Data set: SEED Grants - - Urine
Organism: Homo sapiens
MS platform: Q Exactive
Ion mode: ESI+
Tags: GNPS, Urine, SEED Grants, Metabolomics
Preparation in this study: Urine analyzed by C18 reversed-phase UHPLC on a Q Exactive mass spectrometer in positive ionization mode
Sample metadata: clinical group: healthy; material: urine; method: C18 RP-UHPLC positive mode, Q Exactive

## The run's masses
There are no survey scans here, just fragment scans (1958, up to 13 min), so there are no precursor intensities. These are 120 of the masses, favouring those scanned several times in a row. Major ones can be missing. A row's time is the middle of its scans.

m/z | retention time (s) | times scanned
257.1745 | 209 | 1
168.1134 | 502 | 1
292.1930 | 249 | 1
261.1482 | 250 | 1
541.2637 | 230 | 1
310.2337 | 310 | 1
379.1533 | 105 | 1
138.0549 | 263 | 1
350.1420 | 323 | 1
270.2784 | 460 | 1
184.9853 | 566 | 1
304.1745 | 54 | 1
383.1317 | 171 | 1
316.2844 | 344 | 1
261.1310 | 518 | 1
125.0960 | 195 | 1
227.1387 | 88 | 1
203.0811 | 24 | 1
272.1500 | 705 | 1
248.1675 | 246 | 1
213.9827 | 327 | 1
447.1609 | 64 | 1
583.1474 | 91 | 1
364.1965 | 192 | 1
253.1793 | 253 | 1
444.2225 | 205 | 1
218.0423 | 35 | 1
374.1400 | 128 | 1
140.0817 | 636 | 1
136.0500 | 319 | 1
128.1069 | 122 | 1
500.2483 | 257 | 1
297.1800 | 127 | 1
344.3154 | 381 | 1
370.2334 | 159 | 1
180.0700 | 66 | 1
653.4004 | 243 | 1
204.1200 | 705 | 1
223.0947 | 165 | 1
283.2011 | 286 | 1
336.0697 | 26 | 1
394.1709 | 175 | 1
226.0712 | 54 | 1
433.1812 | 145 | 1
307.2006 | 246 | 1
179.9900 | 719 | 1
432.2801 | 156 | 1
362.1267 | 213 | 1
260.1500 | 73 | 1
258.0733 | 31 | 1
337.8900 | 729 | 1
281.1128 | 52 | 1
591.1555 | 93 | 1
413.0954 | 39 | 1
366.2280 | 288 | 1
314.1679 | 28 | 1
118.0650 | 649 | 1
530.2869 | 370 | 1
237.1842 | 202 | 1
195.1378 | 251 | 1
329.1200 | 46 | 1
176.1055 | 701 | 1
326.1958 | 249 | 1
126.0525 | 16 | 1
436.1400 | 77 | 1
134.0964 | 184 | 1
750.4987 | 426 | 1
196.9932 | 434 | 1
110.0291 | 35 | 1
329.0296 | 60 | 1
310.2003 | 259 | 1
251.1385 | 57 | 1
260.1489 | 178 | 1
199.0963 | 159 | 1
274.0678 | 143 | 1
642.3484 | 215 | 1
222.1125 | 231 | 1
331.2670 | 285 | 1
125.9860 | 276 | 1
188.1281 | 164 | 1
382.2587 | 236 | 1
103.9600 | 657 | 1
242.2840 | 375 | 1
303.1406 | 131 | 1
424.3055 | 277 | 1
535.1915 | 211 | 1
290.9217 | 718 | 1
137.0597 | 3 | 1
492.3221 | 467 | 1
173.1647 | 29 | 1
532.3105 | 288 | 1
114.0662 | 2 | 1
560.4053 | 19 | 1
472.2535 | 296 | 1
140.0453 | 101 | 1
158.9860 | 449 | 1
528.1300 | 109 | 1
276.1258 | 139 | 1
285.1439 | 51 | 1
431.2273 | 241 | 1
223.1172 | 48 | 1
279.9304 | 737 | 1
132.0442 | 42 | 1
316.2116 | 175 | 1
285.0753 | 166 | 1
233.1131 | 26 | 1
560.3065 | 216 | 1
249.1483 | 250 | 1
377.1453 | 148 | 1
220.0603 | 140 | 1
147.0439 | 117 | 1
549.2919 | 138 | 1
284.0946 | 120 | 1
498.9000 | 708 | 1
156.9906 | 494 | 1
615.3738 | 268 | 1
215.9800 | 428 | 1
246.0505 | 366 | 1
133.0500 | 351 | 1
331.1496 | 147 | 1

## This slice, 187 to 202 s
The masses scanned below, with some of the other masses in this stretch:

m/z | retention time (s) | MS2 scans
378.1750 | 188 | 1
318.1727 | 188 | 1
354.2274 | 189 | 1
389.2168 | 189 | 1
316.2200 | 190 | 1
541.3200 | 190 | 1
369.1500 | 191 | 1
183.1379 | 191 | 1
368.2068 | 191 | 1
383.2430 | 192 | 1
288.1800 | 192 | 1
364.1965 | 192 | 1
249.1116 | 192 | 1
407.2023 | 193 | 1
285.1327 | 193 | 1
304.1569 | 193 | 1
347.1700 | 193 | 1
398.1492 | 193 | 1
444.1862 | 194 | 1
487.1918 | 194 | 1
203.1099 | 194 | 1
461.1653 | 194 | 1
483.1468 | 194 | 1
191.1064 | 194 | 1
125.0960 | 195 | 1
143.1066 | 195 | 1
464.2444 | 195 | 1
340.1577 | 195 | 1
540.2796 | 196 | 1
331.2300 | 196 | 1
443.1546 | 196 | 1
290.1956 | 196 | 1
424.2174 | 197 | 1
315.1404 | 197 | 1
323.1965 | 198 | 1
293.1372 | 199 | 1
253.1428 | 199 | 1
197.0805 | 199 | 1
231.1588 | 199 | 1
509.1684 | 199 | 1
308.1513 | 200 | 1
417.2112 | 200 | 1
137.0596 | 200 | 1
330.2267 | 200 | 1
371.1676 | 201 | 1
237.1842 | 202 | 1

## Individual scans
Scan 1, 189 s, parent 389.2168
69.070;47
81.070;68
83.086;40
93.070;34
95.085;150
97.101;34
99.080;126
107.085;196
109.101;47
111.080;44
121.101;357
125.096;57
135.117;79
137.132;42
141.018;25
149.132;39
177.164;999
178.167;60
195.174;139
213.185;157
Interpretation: Likely formula C19H32O8 ([M+H]+, ion C19H33O8+). Estimated probability 0.86.
Peak assignments:
69.070: C5H9+
81.070: C6H9+
83.086: C6H11+
95.085: C7H11+
99.080: C6H11O+
107.085: C8H11+
109.101: C8H13+
111.080: C7H11O+
121.101: C9H13+
125.096: C8H13O+
135.117: C10H15+
137.132: C10H17+
177.164: C13H21+
195.174: C13H23O+ (loss of C6H10O7)
213.185: C13H25O2+ (loss of C6H8O6)

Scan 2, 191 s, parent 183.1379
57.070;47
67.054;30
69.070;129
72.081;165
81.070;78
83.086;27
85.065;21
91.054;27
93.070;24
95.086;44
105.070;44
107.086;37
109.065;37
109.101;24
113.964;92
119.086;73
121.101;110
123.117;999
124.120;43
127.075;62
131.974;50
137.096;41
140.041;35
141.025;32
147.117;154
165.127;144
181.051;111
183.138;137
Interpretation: Likely formula C11H18O2 ([M+H]+, ion C11H19O2+). Estimated probability 0.78.
Peak assignments:
57.070: C4H9+ (loss of C7H10O2)
69.070: C5H9+ (loss of C6H10O2)
81.070: C6H9+ (loss of C5H10O2)
95.086: C7H11+ (loss of C4H8O2)
105.070: C8H9+
119.086: C9H11+
121.101: C9H13+ (loss of C2H6O2)
123.117: C9H15+ (loss of C2H4O2)
127.075: C7H11O2+ (loss of C4H8)
137.096: C9H13O+ (loss of C2H6O)
147.117: C11H15+ (loss of 2 H2O)
165.127: C11H17O+ (loss of H2O)
183.138: C11H19O2+ precursor
Candidates for C11H18O2 [M+H]+, with the chance of each:
CC1(C)CCCC2(C)OC(=O)CC12, p=9%
6-(3-hexenyl)tetrahydro-2H-pyran-2-one, CCC=CCCC1CCCC(=O)O1, p=7%
something else, p=84%

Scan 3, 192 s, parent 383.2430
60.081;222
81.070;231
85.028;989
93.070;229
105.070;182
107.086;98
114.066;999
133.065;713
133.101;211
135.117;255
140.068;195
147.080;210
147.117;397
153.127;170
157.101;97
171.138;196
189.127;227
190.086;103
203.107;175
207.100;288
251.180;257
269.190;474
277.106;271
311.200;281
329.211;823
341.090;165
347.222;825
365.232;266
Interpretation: Likely formula C21H34O6 ([M+H]+, ion C21H35O6+). This scan alone may not settle the call. Estimated probability 0.87.
Peak assignments:
81.070: C6H9+
85.028: C4H5O2+
93.070: C7H9+
105.070: C8H9+
107.086: C8H11+
133.065: C9H9O+
133.101: C10H13+
135.117: C10H15+
147.080: C10H11O+
147.117: C11H15+
153.127: C10H17O+
157.101: C12H13+
171.138: C10H19O2+
189.127: C13H17O+ (loss of C8H18O5)
203.107: C13H15O2+
207.100: C12H15O3+ (loss of C9H20O3)
251.180: C19H23+
269.190: C19H25O+
311.200: C21H27O2+
329.211: C21H29O3+ (loss of 3 H2O)
347.222: C21H31O4+ (loss of 2 H2O)
365.232: C21H33O5+ (loss of H2O)

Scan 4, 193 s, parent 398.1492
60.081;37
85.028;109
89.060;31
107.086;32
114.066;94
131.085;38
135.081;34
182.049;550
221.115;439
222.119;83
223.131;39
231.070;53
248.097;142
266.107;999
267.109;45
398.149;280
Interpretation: Likely formula C16H23N5O5S ([M+H]+, ion C16H24N5O5S+). Estimated probability 0.83.
Peak assignments:
85.028: C4H5O2+
114.066: C4H8N3O+
182.049: C6H8N5S+
221.115: C11H15N3O2+•
231.070: C11H11N4S+ (loss of C5H13NO5)
248.097: C11H14N5S+ (loss of C5H10O5)
266.107: C11H16N5OS+ (loss of C5H8O4)
398.149: C16H24N5O5S+ precursor
Candidates for C16H23N5O5S [M+H]+, with the chance of each:
2-Methylthioribosyl-trans-zeatin, CSc1nc(NCC=C(C)CO)c2ncn(C3OC(CO)C(O)C3O)c2n1, p=49%
CSc1nc(NC(O)C=C(C)C)c2ncn(C3OC(CO)C(O)C3O)c2n1, p=3%
something else, p=48%

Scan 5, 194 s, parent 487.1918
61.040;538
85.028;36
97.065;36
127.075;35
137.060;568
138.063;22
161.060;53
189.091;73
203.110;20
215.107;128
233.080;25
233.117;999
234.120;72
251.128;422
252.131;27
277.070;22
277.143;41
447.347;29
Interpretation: Ion formula probably C21H31N2O11+. Another ion of the same compound would help confirm this. Estimated probability 0.51.
Peak assignments:
137.060: C8H9O2+
161.060: C10H9O2+
189.091: C12H13O2+
215.107: C14H15O2+
233.117: C14H17O3+
251.128: C14H19O4+
277.143: C16H21O4+

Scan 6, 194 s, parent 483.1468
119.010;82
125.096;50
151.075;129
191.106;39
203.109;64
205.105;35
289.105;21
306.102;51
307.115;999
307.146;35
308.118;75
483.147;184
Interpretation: Likely formula C20H28O12 ([M+Na]+, ion C20H28NaO12+). Estimated probability 0.74.
Peak assignments:
119.010: C5H4NaO2+
125.096: C8H13O+
151.075: C9H11O2+
307.115: C14H20NaO6+ (loss of C6H8O6)
483.147: C20H28NaO12+ precursor

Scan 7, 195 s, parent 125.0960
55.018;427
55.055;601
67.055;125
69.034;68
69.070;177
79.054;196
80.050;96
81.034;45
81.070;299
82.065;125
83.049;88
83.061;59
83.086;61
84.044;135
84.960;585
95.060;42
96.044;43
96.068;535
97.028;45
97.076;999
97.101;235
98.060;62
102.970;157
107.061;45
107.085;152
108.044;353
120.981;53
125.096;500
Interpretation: Ion formula C8H13O+; adduct and structure open.

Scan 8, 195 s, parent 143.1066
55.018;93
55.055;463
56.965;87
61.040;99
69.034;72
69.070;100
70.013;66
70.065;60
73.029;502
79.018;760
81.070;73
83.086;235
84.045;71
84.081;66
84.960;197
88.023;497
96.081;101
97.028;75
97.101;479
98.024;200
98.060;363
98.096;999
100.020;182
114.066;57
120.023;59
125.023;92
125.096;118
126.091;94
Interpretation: Likely formula C8H14O2 ([M+H]+, ion C8H15O2+). Much of the strong signal is not assigned to this ion.

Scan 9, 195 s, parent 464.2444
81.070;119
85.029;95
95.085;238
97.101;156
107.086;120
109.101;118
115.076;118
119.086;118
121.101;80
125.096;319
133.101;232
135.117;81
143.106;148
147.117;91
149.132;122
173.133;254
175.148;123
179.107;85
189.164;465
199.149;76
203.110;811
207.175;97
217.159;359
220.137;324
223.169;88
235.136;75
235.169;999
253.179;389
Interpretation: Small ions: 173.133 C13H17+, 149.132 C11H17+, 147.117 C11H15+, 135.117 C10H15+, 133.101 C10H13+, 125.096 C8H13O+, 121.101 C9H13+, 119.086 C9H11+, 115.076 C6H11O2+, 109.101 C8H13+, 107.086 C8H11+, 97.101 C7H13+, 95.085 C7H11+, 85.029 C4H5O2+, 81.070 C6H9+. Ranked ion formulas (unconfirmed): C25H38NO5S+ 0.30. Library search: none.

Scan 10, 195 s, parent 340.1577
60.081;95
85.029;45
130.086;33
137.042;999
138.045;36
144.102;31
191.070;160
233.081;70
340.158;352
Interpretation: Likely formula C17H26NO4S ([M]+, ion C17H26NO4S+). Estimated probability 0.76.
Peak assignments:
60.081: C3H10N+
85.029: C4H5O2+
137.042: C8H9S+
191.070: C11H11O3+ (loss of C6H15NOS)
233.081: C13H13O4+
340.158: C17H26NO4S+ precursor
Candidates for C17H26NO4S [M]+, with the chance of each:
CSC(CC(=O)OC(CC(=O)O)C[N+](C)(C)C)c1ccccc1 (in silico), p=16%
something else, p=84%

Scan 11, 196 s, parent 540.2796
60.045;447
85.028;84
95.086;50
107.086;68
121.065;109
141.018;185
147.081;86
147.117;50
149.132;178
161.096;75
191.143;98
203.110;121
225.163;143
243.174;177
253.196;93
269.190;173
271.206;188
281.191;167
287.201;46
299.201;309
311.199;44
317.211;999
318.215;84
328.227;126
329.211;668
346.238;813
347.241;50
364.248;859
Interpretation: Ion formula probably C27H42NO10+. Estimated probability 0.59.
Peak assignments:
60.045: C2H6NO+
85.028: C4H5O2+
95.086: C7H11+
107.086: C8H11+
121.065: C8H9O+
141.018: C6H5O4+
147.081: C10H11O+
147.117: C11H15+
149.132: C11H17+
161.096: C11H13O+
191.143: C13H19O+
225.163: C17H21+
243.174: C17H23O+
253.196: C19H25+
269.190: C19H25O+
271.206: C19H27O+
281.191: C20H25O+
287.201: C19H27O2+
299.201: C20H27O2+
311.199: C21H27O2+
317.211: C20H29O3+
328.227: C21H30NO2+
329.211: C21H29O3+
346.238: C21H32NO3+ (loss of C6H10O7)
364.248: C21H34NO4+ (loss of C6H8O6)

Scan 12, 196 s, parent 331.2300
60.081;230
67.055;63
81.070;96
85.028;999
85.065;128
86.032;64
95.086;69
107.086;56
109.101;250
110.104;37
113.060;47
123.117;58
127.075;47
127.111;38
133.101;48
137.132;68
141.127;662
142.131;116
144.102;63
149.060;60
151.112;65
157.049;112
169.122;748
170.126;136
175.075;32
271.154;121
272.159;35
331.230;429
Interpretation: Tentatively the lipid CAR 10:1;O (C17H31NO5, [M+H]+). What was isolated is the M+1 isotope of that ion. Estimated probability 0.69.

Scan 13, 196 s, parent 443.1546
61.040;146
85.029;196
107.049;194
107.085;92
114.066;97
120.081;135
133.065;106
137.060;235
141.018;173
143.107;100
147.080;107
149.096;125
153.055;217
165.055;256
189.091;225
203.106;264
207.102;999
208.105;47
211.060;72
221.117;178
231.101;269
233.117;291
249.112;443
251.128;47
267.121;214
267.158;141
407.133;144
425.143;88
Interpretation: Losses from the precursor: 2 H2O to 407.133. Small ions: 153.055 C8H9O3+, 149.096 C10H13O+, 143.107 C8H15O2+, 141.018 C6H5O4+, 120.081 C8H10N+, 114.066 C4H8N3O+, 107.085 C8H11+, 107.049 C7H7O+, 85.029 C4H5O2+. Ranked ion formulas (unconfirmed): C21H23N4O7+ 0.12. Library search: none.

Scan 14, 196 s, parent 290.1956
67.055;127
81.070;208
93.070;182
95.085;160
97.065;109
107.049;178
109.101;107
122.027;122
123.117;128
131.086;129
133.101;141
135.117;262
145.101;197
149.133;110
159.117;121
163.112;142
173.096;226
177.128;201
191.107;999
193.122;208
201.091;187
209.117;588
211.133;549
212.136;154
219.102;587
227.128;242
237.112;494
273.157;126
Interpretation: Likely formula C14H24O5 ([M+NH4]+, ion C14H28NO5+). This scan alone may not settle the call. Estimated probability 0.89.
Peak assignments:
67.055: C5H7+
81.070: C6H9+
93.070: C7H9+
95.085: C7H11+ (loss of C7H17NO5)
97.065: C6H9O+ (loss of C8H19NO4)
107.049: C7H7O+
109.101: C8H13+ (loss of C6H15NO5)
123.117: C9H15+ (loss of C5H13NO5)
131.086: C10H11+
133.101: C10H13+
135.117: C10H15+
145.101: C11H13+
149.133: C11H17+
159.117: C12H15+
163.112: C11H15O+
173.096: C12H13O+
177.128: C12H17O+
191.107: C12H15O2+
193.122: C12H17O2+
209.117: C12H17O3+
211.133: C12H19O3+
227.128: C12H19O4+

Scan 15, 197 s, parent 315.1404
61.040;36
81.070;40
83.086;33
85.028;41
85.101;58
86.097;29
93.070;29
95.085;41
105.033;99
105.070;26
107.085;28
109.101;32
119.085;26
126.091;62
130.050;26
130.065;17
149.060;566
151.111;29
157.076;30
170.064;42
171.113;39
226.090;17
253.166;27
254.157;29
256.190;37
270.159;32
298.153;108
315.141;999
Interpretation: Small ions: 109.101 C8H13+, 95.085 C7H11+, 93.070 C7H9+, 86.097 C5H12N+, 85.101 C6H13+, 85.028 C4H5O2+, 83.086 C6H11+, 81.070 C6H9+. No formula scored well. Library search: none.

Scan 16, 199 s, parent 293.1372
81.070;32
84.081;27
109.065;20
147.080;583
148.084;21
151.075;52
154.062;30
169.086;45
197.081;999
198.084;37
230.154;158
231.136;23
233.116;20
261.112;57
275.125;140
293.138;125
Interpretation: Ion formula probably C16H21O5+. This scan alone may not settle the call. Estimated probability 0.70.
Peak assignments:
147.080: C10H11O+ (loss of C6H10O4)
151.075: C9H11O2+ (loss of C7H10O3)
169.086: C9H13O3+ (loss of C7H8O2)
197.081: C10H13O4+ (loss of C6H8O)
261.112: C15H17O4+ (loss of CH4O)
293.138: C16H21O5+ precursor

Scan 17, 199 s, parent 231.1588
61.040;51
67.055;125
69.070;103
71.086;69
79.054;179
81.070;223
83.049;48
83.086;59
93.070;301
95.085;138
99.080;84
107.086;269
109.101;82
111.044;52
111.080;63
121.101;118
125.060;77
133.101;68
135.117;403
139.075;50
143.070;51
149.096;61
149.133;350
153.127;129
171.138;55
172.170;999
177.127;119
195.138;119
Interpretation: Likely formula C12H22O4 ([M+H]+, ion C12H23O4+). Estimated probability 0.95. Class: Fatty Acyls.
Peak assignments:
67.055: C5H7+ (loss of C7H16O4)
69.070: C5H9+ (loss of C7H14O4)
71.086: C5H11+ (loss of C7H12O4)
79.054: C6H7+
81.070: C6H9+ (loss of C6H14O4)
83.049: C5H7O+ (loss of C7H16O3)
83.086: C6H11+ (loss of C6H12O4)
93.070: C7H9+
95.085: C7H11+ (loss of C5H12O4)
99.080: C6H11O+ (loss of C6H12O3)
107.086: C8H11+
109.101: C8H13+ (loss of C4H10O4)
111.044: C6H7O2+
111.080: C7H11O+ (loss of C5H12O3)
121.101: C9H13+
125.060: C7H9O2+
133.101: C10H13+
135.117: C10H15+
143.070: C7H11O3+ (loss of C5H12O)
149.096: C10H13O+
149.133: C11H17+
153.127: C10H17O+ (loss of C2H6O3)
171.138: C10H19O2+ (loss of C2H4O2)
177.127: C12H17O+ (loss of 3 H2O)
195.138: C12H19O2+ (loss of 2 H2O)

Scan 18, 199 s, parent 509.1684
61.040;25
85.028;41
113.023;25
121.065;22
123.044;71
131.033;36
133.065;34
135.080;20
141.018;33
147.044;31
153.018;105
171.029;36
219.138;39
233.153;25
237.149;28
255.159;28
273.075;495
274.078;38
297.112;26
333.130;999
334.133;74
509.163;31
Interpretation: Small ions: 123.044 C7H7O2+. Ranked ion formulas (unconfirmed): C23H30N2O9P+ 0.19. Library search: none.

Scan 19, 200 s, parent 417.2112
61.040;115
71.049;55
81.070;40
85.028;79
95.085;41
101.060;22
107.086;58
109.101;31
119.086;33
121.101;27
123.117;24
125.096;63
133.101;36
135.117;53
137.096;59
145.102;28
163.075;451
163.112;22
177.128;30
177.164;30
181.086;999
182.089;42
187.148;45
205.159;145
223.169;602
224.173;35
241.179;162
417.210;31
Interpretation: Likely formula C20H32O9 ([M+H]+, ion C20H33O9+). Estimated probability 0.73.
Peak assignments:
71.049: C4H7O+
81.070: C6H9+
85.028: C4H5O2+
95.085: C7H11+
107.086: C8H11+
125.096: C8H13O+
135.117: C10H15+
137.096: C9H13O+
163.075: C10H11O2+
181.086: C10H13O3+
187.148: C14H19+
205.159: C14H21O+
223.169: C14H23O2+ (loss of C6H10O7)
241.179: C14H25O3+ (loss of C6H8O6)
417.210: C20H33O9+ precursor

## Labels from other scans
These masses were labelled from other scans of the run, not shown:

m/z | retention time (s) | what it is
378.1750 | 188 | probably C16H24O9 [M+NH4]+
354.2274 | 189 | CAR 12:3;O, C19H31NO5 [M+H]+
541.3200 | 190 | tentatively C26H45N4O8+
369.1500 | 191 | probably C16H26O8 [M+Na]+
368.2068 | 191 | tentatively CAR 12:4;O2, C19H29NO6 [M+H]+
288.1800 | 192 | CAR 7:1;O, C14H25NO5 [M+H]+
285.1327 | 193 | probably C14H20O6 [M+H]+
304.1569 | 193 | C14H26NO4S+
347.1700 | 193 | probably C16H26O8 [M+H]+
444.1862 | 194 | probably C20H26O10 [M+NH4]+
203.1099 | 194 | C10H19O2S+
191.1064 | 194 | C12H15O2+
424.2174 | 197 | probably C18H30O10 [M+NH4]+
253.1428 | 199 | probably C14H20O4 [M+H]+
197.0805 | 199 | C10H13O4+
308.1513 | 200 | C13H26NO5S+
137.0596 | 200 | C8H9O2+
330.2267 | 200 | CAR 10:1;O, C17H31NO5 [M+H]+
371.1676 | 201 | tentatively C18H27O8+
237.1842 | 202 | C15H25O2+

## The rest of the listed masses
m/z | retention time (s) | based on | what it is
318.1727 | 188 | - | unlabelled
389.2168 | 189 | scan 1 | probably C19H32O8 [M+H]+
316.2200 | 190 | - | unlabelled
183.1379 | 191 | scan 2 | probably C11H18O2 [M+H]+
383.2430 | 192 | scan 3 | probably C21H34O6 [M+H]+
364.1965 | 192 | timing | probably [M+NH4]+ of the molecule that gives 347.1700 (C16H26O8)
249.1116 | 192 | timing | probably [M+H-2H2O]+ of the molecule that gives 285.1327 (C14H20O6)
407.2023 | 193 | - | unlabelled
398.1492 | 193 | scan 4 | probably C16H23N5O5S [M+H]+
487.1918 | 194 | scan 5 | tentatively C21H31N2O11+
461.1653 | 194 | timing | probably [M+H]+ of the molecule that gives 483.1468 (C20H28O12)
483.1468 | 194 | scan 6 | probably C20H28O12 [M+Na]+
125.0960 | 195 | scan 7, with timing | probably [M+H-H2O]+ of the molecule that gives 143.1066 (C8H14O2)
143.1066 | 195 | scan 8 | probably C8H14O2 [M+H]+ (the spectrum may be mixed)
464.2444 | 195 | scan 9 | unlabelled
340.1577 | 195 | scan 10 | probably C17H26NO4S [M]+
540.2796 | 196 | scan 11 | tentatively C27H42NO10+
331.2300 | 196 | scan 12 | perhaps an isotope peak of C17H32NO5+
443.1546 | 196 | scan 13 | unlabelled
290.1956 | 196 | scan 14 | probably C14H24O5 [M+NH4]+
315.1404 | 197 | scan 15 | unlabelled
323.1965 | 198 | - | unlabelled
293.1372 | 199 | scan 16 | tentatively C16H21O5+
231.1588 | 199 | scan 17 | probably C12H22O4 [M+H]+
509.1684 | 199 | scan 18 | unlabelled
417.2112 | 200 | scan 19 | probably C20H32O9 [M+H]+

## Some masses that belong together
- At 193 s, 2 masses probably come from one molecule, C14H20O6: 285.1327 [M+H]+ and 249.1116 [M+H-2H2O]+.
- At 193 s, 2 masses probably come from one molecule, C16H26O8: 347.1700 [M+H]+ and 364.1965 [M+NH4]+.
- At 194 s, 2 masses probably come from one molecule, C20H28O12: 483.1468 [M+Na]+ and 461.1653 [M+H]+.
- At 195 s, 2 masses probably come from one molecule, C8H14O2: 143.1066 [M+H]+ and 125.0960 [M+H-H2O]+.